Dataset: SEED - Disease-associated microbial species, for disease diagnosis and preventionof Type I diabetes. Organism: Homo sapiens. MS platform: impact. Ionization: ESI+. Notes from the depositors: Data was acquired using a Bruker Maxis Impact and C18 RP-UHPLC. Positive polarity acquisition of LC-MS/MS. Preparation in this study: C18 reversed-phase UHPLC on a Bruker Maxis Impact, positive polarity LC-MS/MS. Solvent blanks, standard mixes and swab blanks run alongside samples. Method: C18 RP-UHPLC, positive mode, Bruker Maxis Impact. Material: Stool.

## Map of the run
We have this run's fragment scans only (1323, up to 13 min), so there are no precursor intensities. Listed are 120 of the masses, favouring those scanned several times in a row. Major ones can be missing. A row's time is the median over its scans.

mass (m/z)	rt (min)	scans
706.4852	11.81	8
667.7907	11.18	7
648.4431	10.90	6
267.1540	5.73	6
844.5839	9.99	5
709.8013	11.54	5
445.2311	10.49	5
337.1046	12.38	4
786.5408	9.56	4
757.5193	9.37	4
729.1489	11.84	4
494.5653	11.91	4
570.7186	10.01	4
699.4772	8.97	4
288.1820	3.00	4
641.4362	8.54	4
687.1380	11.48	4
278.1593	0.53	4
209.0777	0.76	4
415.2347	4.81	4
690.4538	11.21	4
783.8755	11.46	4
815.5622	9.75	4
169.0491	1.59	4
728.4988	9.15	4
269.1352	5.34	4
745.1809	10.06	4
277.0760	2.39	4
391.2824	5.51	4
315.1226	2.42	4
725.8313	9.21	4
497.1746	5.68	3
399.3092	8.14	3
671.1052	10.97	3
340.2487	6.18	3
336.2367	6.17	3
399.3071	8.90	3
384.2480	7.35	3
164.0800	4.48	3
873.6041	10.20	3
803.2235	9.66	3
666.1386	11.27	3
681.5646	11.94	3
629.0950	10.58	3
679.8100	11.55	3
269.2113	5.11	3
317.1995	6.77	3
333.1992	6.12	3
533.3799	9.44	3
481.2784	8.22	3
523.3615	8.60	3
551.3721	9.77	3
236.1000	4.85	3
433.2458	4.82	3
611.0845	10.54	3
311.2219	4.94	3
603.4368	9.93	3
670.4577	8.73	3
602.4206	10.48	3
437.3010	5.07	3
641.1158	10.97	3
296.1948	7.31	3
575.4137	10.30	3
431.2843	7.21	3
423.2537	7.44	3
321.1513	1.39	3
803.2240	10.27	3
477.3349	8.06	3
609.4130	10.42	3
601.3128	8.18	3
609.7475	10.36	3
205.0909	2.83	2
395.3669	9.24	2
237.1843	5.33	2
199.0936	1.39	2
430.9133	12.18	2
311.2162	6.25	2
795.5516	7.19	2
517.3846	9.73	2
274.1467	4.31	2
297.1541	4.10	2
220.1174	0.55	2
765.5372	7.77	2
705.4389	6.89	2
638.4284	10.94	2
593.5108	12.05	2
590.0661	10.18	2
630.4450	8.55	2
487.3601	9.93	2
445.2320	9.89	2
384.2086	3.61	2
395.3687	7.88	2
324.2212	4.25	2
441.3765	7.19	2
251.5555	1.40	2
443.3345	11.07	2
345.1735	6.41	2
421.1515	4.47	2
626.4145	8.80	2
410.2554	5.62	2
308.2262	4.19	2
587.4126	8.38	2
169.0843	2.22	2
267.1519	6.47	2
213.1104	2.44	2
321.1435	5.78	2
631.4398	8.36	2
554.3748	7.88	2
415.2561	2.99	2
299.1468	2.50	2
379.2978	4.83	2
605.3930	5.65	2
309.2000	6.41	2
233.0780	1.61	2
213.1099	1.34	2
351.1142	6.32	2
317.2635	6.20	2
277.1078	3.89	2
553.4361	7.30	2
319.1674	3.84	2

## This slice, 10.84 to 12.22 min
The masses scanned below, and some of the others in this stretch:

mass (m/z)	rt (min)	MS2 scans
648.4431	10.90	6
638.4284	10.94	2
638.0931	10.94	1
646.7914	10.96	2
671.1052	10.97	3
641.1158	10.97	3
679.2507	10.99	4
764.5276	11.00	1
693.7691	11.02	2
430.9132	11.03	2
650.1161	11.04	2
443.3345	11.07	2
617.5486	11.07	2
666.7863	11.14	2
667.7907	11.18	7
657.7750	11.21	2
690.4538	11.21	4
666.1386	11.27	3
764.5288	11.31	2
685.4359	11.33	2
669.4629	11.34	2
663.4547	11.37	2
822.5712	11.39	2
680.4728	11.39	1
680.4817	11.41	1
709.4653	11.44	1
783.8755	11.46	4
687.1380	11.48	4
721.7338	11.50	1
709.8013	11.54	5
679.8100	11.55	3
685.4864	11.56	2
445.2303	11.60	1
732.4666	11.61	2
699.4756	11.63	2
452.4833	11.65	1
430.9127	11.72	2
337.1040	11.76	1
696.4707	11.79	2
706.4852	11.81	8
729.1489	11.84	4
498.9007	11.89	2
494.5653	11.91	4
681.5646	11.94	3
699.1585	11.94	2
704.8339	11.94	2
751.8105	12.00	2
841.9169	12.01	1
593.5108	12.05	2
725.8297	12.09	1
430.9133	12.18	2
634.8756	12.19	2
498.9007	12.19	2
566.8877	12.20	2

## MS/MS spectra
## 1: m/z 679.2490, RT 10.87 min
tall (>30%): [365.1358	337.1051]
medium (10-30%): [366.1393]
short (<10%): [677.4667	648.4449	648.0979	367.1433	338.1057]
Tentative formulas, best first: C29H43O18+ 0.15.

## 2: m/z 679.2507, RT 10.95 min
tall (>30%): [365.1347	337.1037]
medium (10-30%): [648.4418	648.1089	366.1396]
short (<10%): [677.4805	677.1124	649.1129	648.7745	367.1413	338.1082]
Tentative formulas, best first: C40H39O10+ 0.10; C29H43O18+ 0.10.

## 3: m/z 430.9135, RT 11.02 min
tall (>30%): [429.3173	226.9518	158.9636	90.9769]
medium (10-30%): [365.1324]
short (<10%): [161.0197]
Likely salt cluster ion. (p = 0.84)

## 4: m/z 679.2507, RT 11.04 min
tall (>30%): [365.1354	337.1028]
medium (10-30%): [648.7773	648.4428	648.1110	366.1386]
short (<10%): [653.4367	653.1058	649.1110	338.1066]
Tentative formulas, best first: C40H39O10+ 0.12.

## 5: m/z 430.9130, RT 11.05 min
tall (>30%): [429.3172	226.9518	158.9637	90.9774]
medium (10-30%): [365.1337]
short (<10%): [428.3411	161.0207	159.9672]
Likely salt cluster ion. (p = 0.80)

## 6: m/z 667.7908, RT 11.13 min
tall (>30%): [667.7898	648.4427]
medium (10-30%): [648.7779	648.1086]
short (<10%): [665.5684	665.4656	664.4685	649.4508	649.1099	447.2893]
Likely inorganic or metal-containing ion. A better scan would help confirm this. (p = 0.64)

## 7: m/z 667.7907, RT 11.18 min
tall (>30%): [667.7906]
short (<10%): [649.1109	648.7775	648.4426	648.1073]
Likely inorganic or metal-containing ion. A better scan would help confirm this. (p = 0.72)

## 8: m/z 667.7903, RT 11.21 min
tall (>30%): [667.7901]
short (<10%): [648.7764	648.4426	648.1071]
Likely inorganic or metal-containing ion. A better scan would help confirm this. (p = 0.73)

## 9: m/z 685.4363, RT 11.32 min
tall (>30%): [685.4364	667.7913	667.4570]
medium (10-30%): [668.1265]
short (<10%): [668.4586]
Ion formula C42H63NaO4P+; adduct and structure open. Another ion of the same compound would help confirm this.

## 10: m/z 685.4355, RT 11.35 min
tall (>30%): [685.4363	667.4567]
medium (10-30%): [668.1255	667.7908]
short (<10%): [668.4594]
Ion formula C42H63NaO4P+; adduct and structure open. Another ion of the same compound would help confirm this.

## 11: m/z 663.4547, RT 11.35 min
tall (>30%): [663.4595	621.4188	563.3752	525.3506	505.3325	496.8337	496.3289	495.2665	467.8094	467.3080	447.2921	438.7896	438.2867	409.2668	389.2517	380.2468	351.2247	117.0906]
Ion formula probably C42H64O4P+. A better scan would help confirm this.

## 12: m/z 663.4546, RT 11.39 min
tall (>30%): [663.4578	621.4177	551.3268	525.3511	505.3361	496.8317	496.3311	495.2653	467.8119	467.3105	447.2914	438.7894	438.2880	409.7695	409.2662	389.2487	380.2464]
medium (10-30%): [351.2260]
Ion formula probably C42H64O4P+. A better scan would help confirm this.

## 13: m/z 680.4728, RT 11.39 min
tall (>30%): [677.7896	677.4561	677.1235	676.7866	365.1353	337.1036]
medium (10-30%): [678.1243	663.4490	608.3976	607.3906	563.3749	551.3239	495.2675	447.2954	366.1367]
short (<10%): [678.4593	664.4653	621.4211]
Losses from the precursor: NH3 to 663.4490. Ion formula probably C42H67NO4P+. Another ion of the same compound would help confirm this.

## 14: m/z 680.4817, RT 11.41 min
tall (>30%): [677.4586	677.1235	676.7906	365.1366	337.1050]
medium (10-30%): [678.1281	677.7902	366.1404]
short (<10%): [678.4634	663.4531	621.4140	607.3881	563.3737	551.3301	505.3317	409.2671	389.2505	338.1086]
Ion formula probably C42H67NO4P+. Another ion of the same compound would help confirm this. Some main peaks are unassigned, so the spectrum may be mixed.

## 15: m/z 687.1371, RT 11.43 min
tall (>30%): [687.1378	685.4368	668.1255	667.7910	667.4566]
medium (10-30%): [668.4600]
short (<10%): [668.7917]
Likely inorganic or metal-containing ion. A better scan would help confirm this. (p = 0.75)

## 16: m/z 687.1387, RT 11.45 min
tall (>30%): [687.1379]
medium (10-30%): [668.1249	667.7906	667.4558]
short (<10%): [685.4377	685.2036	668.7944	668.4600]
Likely inorganic or metal-containing ion. A better scan would help confirm this. (p = 0.77)

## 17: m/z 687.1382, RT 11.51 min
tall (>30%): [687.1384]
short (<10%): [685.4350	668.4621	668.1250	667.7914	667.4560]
Likely inorganic or metal-containing ion. A better scan would help confirm this. (p = 0.77)

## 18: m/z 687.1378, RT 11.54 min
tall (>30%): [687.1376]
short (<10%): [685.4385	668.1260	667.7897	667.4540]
Likely inorganic or metal-containing ion. A better scan would help confirm this. (p = 0.78)

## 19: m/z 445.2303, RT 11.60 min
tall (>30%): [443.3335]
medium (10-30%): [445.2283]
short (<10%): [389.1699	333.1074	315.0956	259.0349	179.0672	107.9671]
Assigned product ions: 389.1699 C16H31NaO7P+, 315.0956 C12H21NaO6P+, 179.0672 C8H12NaO3+. Ion formula probably C20H39NaO7P+. Some main peaks are unassigned, so the spectrum may be mixed.

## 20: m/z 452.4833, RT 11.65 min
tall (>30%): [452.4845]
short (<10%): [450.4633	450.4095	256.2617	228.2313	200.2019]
Ion formula probably C30H62NO+. (p = 0.90).
Chance of each structure for C30H61NO [M+H]+:
  N-octadecyldodecanamide, CCCCCCCCCCCCCCCCCCNC(=O)CCCCCCCCCCC, p=36%
  N-hexadecyltetradecanamide, CCCCCCCCCCCCCCCCNC(=O)CCCCCCCCCCCCC, p=21%
  2-decyl-3-methylnonadecanamide, CCCCCCCCCCCCCCCCC(C)C(CCCCCCCCCC)C(N)=O, p=13%
  N-tetradecylhexadecanamide, CCCCCCCCCCCCCCCC(=O)NCCCCCCCCCCCCCC, p=4%
  other, p=26%

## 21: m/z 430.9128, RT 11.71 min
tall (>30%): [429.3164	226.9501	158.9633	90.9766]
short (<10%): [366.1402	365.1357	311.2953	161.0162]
Likely salt cluster ion. (p = 0.84)

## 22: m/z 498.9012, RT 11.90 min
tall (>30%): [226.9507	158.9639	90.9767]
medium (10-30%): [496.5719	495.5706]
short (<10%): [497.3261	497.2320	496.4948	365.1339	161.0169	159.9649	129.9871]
Likely salt cluster ion. (p = 0.80)

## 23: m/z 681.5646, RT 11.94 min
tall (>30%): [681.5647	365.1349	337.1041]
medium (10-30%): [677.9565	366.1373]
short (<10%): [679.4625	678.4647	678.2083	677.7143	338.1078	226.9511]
Tentative formulas, best first: C48H73O2+ 0.09.

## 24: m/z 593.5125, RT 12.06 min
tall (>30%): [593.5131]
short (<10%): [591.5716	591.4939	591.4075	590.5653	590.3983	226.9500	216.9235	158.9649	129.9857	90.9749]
Likely inorganic or metal-containing ion. (p = 0.80)

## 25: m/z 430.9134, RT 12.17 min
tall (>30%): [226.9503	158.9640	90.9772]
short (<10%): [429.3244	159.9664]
Likely salt cluster ion. (p = 0.80)

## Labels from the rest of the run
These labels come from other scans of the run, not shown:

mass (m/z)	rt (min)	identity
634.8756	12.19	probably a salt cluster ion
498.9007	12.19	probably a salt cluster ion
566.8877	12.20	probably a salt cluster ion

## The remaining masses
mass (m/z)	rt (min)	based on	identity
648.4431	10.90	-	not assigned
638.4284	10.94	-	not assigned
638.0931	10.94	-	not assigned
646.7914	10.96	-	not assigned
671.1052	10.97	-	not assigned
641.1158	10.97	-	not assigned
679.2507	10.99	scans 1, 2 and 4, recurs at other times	not assigned (perhaps background, or a peak's tail)
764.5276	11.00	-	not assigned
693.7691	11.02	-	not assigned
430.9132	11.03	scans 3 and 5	probably a salt cluster ion
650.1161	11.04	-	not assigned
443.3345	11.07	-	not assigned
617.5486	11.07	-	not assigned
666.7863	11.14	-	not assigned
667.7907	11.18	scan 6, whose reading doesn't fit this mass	not assigned
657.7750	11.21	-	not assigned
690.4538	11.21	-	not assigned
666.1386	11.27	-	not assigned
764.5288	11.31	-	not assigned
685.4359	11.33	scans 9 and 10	probably C42H63NaO4P+
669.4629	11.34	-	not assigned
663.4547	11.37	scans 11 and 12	tentatively C42H64O4P+
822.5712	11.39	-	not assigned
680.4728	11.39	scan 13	tentatively C42H67NO4P+
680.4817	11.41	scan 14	tentatively C42H67NO4P+ (the spectrum may be mixed)
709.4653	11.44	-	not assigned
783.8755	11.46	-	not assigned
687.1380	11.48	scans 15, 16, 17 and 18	probably an inorganic or metal-containing ion
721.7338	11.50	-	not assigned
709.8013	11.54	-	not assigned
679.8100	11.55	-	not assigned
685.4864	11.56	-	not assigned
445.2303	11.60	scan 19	tentatively C20H39NaO7P+ (the spectrum may be mixed)
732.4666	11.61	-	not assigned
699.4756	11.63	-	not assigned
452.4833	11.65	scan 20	tentatively C30H62NO+
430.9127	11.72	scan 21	probably a salt cluster ion
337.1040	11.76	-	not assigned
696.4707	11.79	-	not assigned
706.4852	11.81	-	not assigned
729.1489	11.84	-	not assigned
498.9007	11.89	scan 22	probably a salt cluster ion
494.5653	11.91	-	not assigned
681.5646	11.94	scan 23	not assigned
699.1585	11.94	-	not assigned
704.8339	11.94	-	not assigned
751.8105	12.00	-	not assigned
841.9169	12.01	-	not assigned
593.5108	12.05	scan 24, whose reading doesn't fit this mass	not assigned
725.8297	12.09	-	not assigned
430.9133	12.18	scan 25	probably a salt cluster ion